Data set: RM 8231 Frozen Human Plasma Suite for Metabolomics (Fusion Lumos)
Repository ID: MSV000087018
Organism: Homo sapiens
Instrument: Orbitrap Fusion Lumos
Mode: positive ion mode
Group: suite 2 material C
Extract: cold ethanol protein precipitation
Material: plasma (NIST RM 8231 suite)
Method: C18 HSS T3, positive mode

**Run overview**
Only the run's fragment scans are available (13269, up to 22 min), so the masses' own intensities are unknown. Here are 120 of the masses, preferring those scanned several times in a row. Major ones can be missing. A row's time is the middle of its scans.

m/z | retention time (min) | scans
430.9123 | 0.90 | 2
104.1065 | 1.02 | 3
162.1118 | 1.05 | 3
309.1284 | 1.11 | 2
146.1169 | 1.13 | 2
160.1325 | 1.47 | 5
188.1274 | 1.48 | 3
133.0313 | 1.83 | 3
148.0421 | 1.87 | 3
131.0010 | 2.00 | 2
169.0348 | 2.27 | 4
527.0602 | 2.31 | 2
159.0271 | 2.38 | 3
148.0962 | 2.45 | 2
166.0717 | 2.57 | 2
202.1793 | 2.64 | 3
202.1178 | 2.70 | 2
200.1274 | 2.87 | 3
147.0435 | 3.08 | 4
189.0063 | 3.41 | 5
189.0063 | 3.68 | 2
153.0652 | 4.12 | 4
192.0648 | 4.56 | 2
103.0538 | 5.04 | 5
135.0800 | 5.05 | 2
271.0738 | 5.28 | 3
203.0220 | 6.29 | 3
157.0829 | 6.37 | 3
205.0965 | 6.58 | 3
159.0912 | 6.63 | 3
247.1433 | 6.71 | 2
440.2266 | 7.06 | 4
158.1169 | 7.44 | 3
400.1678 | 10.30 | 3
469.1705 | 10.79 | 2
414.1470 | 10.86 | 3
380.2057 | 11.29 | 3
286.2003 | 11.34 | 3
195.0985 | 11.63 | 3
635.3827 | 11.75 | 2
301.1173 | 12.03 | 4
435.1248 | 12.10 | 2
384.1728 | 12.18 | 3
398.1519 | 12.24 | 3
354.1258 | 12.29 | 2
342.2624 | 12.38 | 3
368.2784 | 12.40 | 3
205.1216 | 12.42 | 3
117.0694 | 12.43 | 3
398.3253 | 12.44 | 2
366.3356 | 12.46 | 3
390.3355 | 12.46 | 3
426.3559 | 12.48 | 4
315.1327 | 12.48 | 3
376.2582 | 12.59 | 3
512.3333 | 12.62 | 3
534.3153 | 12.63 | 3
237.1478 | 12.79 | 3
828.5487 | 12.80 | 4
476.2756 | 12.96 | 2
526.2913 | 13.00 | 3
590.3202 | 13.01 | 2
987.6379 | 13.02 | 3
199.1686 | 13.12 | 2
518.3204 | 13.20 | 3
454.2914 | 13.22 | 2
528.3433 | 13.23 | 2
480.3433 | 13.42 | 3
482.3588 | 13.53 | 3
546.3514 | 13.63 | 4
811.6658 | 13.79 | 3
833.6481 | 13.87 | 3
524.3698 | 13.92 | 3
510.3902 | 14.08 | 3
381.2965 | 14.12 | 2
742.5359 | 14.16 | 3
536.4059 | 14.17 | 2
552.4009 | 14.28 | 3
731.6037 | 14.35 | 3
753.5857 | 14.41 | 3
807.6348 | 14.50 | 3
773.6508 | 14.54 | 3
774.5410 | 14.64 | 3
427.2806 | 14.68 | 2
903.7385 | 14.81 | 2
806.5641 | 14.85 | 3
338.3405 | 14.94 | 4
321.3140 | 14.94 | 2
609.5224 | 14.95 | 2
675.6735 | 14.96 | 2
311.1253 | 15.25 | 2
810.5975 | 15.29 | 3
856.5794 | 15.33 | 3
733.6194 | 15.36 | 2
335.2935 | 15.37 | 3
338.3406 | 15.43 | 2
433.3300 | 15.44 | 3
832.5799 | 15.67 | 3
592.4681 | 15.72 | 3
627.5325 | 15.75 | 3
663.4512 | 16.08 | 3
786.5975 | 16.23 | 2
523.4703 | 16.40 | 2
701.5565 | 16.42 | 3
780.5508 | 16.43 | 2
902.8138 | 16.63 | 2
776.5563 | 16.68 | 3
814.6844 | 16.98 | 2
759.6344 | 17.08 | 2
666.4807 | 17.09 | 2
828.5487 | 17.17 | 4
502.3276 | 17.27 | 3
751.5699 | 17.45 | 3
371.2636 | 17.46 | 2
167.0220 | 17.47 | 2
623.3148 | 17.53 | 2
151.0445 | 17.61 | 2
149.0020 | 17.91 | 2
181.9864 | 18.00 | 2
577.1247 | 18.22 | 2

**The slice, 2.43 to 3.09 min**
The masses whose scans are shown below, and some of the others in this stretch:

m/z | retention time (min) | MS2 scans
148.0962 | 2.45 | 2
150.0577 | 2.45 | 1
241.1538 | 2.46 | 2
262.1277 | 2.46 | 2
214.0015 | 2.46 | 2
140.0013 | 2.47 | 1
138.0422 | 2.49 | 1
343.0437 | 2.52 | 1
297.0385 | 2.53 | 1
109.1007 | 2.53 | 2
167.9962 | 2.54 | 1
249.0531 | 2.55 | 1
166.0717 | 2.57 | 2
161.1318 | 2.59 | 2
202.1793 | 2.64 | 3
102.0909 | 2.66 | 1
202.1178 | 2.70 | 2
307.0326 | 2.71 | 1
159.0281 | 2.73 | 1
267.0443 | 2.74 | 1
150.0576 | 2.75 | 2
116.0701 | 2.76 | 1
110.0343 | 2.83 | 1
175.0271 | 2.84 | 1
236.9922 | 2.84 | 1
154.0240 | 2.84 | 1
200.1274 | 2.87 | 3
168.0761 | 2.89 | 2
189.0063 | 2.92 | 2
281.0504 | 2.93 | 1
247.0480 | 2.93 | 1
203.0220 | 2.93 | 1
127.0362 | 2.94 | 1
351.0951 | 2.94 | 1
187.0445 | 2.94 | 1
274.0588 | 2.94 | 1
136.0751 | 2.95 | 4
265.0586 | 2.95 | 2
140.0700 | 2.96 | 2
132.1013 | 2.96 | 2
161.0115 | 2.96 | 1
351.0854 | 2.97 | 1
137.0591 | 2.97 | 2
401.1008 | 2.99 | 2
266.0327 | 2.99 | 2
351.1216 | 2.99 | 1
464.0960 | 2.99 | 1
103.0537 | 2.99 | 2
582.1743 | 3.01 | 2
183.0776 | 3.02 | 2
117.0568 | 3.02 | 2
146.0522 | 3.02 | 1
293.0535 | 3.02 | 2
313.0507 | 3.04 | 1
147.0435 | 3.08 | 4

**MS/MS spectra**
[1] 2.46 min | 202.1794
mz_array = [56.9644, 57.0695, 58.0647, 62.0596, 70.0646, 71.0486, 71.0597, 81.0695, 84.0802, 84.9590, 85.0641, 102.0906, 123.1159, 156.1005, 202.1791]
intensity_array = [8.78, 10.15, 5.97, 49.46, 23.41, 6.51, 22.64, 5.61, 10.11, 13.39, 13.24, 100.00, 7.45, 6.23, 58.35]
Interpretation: Ion C11H24NO2+, likely [M+H]+ of C11H23NO2; structure open.
Peaks:
- 202.1791 = C11H24NO2+ precursor
- 123.1159 = C9H15+
- 102.0906 = C5H12NO+
- 85.0641 = C5H9O+
- 84.0802 = C5H10N+
- 81.0695 = C6H9+
- 71.0486 = C4H7O+
- 70.0646 = C4H8N+
- 62.0596 = C2H8NO+
- 58.0647 = C3H8N+
- 57.0695 = C4H9+
Ranked candidates for C11H23NO2 [M+H]+:
- 4-Hydroxy-1-(2-hydroxyethyl)-2,2,6,6-tetramethylpiperidine, CC1(C)CC(O)CC(C)(C)N1CCO (0.23)
- 1-(2-hydroxyethyl)-2,2,5,5-tetramethylpiperidin-4-ol, CC1(C)CN(CCO)C(C)(C)CC1O (0.09)
- 1-hydroxy-2,2,6-trimethyl-6-propylpiperidin-4-ol, CCCC1(C)CC(O)CC(C)(C)N1O (0.08)
- 1-(1-hydroxyethyl)-2,2,6,6-tetramethylpiperidin-4-ol, CC(O)N1C(C)(C)CC(O)CC1(C)C (0.07)
- 2,2-diethyl-1-hydroxy-6,6-dimethylpiperidin-4-ol, CCC1(CC)CC(O)CC(C)(C)N1O (0.04)
- something else (0.49)

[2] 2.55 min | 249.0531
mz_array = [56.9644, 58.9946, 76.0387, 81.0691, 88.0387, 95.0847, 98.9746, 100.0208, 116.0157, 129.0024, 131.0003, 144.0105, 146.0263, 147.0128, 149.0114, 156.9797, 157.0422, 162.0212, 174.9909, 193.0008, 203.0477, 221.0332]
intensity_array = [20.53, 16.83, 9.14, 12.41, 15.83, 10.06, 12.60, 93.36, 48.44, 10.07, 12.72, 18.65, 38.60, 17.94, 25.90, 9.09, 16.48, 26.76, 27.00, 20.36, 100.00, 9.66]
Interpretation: Ion C8H13N2O5S+, likely [M+H]+ of C8H12N2O5S; structure open.
Peaks:
- 203.0477 = C7H11N2O3S+
- 162.0212 = C5H8NO3S+
- 157.0422 = C6H9N2OS+
- 146.0263 = C5H8NO2S+
- 144.0105 = C5H6NO2S+
- 116.0157 = C4H6NOS+
- 100.0208 = C4H6NS+
- 98.9746 = H3O4S+
- 95.0847 = C7H11+
- 88.0387 = C3H6NO2+
- 81.0691 = C6H9+
- 76.0387 = C2H6NO2+
- 58.9946 = C2H3S+
Ranked candidates for C8H12N2O5S [M+H]+:
- CC1(C(=O)O)NC(C(=O)NCC(=O)O)CS1 (in silico) (0.17)
- O=C(O)CNC(=O)C1CSCC(C(=O)O)N1 (in silico) (0.03)
- something else (0.80)

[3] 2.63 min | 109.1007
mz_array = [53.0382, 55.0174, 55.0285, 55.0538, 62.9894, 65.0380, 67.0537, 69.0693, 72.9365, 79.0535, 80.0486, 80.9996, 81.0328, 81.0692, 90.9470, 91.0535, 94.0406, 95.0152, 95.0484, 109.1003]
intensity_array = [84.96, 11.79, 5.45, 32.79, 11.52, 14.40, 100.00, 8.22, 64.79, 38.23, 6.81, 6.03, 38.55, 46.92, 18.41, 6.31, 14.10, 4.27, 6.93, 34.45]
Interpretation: Composition C8H13+; not identified further. May be an in-source fragment.
Peaks:
- 109.1003 = C8H13+ precursor
- 81.0692 = C6H9+
- 79.0535 = C6H7+
- 69.0693 = C5H9+
- 67.0537 = C5H7+
- 65.0380 = C5H5+
- 55.0538 = C4H7+
- 53.0382 = C4H5+

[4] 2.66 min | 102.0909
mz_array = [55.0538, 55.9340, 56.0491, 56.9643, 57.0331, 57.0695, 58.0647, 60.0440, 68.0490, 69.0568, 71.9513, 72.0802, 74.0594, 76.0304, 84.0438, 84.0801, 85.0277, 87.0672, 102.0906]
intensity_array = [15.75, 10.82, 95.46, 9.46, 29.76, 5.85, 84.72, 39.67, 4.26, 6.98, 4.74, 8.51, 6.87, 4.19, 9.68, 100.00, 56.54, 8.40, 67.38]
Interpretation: Composition C5H12NO+; not identified further. May be an in-source fragment.
Peaks:
- 102.0906 = C5H12NO+ precursor
- 84.0801 = C5H10N+
- 74.0594 = C3H8NO+
- 72.0802 = C4H10N+
- 68.0490 = C4H6N+
- 60.0440 = C2H6NO+
- 58.0647 = C3H8N+
- 57.0695 = C4H9+
- 57.0331 = C3H5O+
- 56.0491 = C3H6N+
- 55.0538 = C4H7+

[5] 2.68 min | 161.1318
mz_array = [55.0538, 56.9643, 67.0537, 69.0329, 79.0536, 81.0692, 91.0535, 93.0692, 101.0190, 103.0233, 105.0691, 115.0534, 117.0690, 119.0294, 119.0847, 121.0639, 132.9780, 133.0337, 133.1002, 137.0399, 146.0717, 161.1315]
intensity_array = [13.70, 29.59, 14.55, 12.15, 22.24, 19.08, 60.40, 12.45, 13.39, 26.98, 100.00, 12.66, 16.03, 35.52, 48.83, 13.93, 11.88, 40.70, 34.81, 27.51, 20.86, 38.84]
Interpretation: Composition C12H17+; not identified further.
Peaks:
- 161.1315 = C12H17+ precursor
- 133.1002 = C10H13+
- 119.0847 = C9H11+
- 117.0690 = C9H9+
- 105.0691 = C8H9+
- 93.0692 = C7H9+
- 91.0535 = C7H7+
- 81.0692 = C6H9+
- 79.0536 = C6H7+
- 67.0537 = C5H7+
- 55.0538 = C4H7+

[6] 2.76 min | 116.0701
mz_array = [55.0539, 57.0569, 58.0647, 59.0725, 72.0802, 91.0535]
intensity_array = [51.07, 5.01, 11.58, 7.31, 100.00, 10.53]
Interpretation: Composition C5H10NO2+; not identified further.
Peaks:
- 72.0802 = C4H10N+
- 58.0647 = C3H8N+
- 55.0539 = C4H7+

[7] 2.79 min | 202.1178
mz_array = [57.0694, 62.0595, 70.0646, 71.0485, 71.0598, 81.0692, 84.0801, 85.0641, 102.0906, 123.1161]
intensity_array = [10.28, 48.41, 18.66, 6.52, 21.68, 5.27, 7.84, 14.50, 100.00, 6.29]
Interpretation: Composition C8H16N3O3+; not identified further.
Peaks:
- 102.0906 = C5H12NO+
- 85.0641 = C5H9O+
- 84.0801 = C5H10N+
- 81.0692 = C6H9+
- 71.0598 = C3H7N2+
- 71.0485 = C4H7O+
- 70.0646 = C4H8N+
- 62.0595 = C2H8NO+
- 57.0694 = C4H9+

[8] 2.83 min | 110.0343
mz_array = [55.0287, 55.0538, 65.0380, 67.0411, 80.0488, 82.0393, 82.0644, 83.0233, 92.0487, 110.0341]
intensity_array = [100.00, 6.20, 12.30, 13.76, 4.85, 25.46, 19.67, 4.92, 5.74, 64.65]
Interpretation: Ion C4H4N3O+, likely [M+H]+ of C4H3N3O; structure open.
Peaks:
- 110.0341 = C4H4N3O+ precursor
- 83.0233 = C3H3N2O+
- 82.0393 = C3H4N3+
- 55.0287 = C2H3N2+

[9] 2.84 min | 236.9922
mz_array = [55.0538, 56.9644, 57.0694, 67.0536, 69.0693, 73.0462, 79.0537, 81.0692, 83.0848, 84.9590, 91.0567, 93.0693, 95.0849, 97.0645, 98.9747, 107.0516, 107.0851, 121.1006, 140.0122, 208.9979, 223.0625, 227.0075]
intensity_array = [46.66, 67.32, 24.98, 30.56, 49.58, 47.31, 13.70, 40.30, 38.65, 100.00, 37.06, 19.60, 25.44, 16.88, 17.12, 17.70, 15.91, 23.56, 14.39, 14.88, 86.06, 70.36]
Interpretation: No confident match or formula.

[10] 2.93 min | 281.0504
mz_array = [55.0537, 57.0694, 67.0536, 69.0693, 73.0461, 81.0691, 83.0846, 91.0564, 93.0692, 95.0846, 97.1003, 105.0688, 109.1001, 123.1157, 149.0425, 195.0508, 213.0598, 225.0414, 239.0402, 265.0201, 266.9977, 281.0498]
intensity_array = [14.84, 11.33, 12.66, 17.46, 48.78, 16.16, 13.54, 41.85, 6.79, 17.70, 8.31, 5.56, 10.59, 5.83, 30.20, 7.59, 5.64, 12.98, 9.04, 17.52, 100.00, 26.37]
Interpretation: Reads as siloxane background ion.

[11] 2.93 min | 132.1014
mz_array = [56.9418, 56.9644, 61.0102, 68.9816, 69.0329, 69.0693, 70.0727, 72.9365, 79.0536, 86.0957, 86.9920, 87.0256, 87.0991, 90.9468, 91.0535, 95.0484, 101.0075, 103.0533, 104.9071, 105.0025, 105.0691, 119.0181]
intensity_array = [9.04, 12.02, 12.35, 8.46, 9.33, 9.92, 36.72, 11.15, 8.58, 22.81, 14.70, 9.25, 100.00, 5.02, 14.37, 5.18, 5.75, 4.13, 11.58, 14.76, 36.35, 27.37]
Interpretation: Composition C6H14NO2+; not identified further. Some main peaks are unassigned, so the spectrum may be mixed.

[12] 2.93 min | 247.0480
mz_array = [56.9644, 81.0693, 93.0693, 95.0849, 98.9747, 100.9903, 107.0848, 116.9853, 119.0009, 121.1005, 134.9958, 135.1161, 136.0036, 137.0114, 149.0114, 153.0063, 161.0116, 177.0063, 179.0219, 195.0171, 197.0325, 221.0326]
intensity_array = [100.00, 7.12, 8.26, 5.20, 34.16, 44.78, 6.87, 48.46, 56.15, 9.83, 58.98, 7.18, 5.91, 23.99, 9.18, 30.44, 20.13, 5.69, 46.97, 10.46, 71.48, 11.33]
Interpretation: Probably not a sample metabolite as such: calcium adduct ion, CaC8H15O6+.

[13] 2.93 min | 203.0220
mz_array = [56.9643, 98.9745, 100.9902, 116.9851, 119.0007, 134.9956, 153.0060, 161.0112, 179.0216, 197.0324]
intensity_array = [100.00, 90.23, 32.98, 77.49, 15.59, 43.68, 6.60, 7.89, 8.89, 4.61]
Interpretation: Probably not a sample metabolite as such: calcium adduct ion, CaC6H11O5+.

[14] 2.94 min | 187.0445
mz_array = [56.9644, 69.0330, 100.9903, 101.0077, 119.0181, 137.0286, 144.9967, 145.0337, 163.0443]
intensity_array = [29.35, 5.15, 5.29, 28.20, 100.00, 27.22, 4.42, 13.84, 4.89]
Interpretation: Neutral losses: C2H2O to 145.0337.

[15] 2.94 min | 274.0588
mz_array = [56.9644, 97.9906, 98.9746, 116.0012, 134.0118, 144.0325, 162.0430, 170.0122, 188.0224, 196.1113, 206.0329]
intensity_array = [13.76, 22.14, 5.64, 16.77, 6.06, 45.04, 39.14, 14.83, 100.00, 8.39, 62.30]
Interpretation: Probably not a sample metabolite as such: calcium adduct ion, CaC9H16NO6+.

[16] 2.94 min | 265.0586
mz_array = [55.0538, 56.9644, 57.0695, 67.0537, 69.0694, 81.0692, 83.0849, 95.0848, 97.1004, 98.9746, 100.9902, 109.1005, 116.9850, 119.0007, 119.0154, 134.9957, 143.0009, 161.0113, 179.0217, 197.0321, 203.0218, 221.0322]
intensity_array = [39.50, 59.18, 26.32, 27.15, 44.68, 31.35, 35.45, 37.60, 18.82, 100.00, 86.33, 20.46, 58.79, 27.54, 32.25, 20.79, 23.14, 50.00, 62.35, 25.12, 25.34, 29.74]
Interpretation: Probably not a sample metabolite as such: calcium adduct ion, CaC8H17O7+.

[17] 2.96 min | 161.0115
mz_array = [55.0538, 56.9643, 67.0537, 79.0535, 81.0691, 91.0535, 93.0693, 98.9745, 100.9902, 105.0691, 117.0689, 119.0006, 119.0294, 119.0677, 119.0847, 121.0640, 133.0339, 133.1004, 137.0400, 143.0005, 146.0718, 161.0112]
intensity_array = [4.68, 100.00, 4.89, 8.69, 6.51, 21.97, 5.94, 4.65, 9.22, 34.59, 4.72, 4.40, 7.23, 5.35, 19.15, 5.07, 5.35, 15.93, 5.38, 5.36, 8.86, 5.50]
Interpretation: Not annotated.

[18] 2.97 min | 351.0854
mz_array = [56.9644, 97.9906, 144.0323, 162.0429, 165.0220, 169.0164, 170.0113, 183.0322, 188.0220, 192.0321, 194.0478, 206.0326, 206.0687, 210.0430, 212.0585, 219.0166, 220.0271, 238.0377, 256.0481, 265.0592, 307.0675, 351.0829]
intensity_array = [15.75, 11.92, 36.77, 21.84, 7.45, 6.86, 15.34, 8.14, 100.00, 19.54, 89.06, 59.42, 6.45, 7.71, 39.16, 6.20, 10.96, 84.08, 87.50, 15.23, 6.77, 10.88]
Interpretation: Reads as metal adduct ion.

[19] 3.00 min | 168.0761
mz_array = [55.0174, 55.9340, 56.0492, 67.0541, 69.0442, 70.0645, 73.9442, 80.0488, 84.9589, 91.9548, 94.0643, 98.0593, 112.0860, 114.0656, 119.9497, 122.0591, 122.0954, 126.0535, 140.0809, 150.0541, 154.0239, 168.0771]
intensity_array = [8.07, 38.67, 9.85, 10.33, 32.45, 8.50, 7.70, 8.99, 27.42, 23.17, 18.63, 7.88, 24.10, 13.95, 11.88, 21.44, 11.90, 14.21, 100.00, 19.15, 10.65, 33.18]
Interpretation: Best ion formula, uncertain: C7H10N3O2+. A better scan would help confirm this.
Peaks:
- 168.0771 = C7H10N3O2+ precursor
- 140.0809 = C6H10N3O+
- 126.0535 = C6H8NO2+
- 114.0656 = C4H8N3O+
- 112.0860 = C5H10N3+
- 98.0593 = C5H8NO+
- 94.0643 = C6H8N+
- 80.0488 = C5H6N+
- 70.0645 = C4H8N+
- 69.0442 = C3H5N2+
- 67.0541 = C5H7+
- 56.0492 = C3H6N+
- 55.0174 = C3H3O+

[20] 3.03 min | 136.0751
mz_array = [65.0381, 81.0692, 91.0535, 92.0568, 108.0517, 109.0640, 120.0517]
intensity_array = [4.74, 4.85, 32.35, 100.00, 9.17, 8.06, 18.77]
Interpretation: Composition C8H10NO+; not identified further. May be an in-source fragment. Some main peaks are unassigned, so the spectrum may be mixed.

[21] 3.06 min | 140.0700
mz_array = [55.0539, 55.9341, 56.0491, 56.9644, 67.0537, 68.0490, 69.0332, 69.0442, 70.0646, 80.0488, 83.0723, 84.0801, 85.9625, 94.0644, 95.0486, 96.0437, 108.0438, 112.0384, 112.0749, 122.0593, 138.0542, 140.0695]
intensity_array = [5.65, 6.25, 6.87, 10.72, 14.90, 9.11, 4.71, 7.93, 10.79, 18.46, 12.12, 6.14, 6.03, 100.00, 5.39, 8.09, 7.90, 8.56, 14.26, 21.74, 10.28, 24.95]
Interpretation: Composition C7H10NO2+; not identified further.
Peaks:
- 140.0695 = C7H10NO2+ precursor
- 122.0593 = C7H8NO+
- 112.0749 = C6H10NO+
- 112.0384 = C5H6NO2+
- 108.0438 = C6H6NO+
- 96.0437 = C5H6NO+
- 95.0486 = C6H7O+
- 94.0644 = C6H8N+
- 84.0801 = C5H10N+
- 80.0488 = C5H6N+
- 70.0646 = C4H8N+
- 69.0332 = C4H5O+
- 68.0490 = C4H6N+
- 67.0537 = C5H7+
- 56.0491 = C3H6N+
- 55.0539 = C4H7+
Ranked candidates:
- deferiprone, Cc1c(O)c(=O)ccn1C as [M+H]+ (0.07)
- 5-(hydroxymethyl)-1-methylpyrrole-2-carbaldehyde, Cn1c(C=O)ccc1CO as [M+H]+ (0.06)
- 1,4-dimethylpyridin-1-ium-2,3-diol, Cc1cc[n+](C)c(O)c1O as [M+H]+ (0.03)
- something else (0.84)

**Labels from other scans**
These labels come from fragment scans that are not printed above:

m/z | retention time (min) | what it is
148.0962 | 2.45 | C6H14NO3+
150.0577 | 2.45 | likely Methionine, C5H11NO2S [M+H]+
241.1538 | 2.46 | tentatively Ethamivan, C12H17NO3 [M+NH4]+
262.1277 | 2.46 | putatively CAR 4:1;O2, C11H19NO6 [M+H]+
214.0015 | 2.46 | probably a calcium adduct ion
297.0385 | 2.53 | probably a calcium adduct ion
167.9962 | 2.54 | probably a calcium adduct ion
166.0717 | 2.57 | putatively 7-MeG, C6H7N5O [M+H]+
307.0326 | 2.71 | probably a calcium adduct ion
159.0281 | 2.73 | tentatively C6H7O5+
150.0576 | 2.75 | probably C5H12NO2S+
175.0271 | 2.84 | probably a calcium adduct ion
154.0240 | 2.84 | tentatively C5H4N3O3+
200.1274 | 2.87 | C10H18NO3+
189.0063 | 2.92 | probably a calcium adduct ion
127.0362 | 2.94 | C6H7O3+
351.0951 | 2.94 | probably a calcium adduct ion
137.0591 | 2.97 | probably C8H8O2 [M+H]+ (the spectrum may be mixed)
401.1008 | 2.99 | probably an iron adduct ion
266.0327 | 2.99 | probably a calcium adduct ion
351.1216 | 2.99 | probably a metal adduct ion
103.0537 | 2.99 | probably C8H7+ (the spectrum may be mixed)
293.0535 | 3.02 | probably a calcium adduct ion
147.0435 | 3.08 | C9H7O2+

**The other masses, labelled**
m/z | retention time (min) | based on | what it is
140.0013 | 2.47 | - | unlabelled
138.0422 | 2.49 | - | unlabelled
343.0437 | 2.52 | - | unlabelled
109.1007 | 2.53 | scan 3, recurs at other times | C8H13+ (perhaps background, or a peak's tail)
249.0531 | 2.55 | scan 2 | probably C8H12N2O5S [M+H]+
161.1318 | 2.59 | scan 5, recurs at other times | C12H17+ (perhaps background, or a peak's tail)
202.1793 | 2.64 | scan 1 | probably C11H23NO2 [M+H]+
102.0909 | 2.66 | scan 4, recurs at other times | C5H12NO+ (perhaps background, or a peak's tail)
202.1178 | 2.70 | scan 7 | C8H16N3O3+
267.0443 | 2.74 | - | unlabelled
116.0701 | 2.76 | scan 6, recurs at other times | C5H10NO2+ (perhaps background, or a peak's tail)
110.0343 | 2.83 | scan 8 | probably C4H3N3O [M+H]+
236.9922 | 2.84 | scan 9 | unlabelled
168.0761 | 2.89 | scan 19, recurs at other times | tentatively C7H10N3O2+ (perhaps background, or a peak's tail)
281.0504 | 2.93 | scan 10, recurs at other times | probably a siloxane background ion (perhaps background, or a peak's tail)
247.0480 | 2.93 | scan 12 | probably a calcium adduct ion
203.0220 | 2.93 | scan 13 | probably a calcium adduct ion
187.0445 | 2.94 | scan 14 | unlabelled
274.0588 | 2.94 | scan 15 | probably a calcium adduct ion
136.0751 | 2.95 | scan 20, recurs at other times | probably C8H10NO+ (the spectrum may be mixed) (perhaps background, or a peak's tail)
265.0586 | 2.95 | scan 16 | probably a calcium adduct ion
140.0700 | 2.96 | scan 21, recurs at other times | C7H10NO2+ (perhaps background, or a peak's tail)
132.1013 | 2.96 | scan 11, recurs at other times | probably C6H14NO2+ (the spectrum may be mixed) (perhaps background, or a peak's tail)
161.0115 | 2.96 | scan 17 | unlabelled
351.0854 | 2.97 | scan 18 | probably a metal adduct ion
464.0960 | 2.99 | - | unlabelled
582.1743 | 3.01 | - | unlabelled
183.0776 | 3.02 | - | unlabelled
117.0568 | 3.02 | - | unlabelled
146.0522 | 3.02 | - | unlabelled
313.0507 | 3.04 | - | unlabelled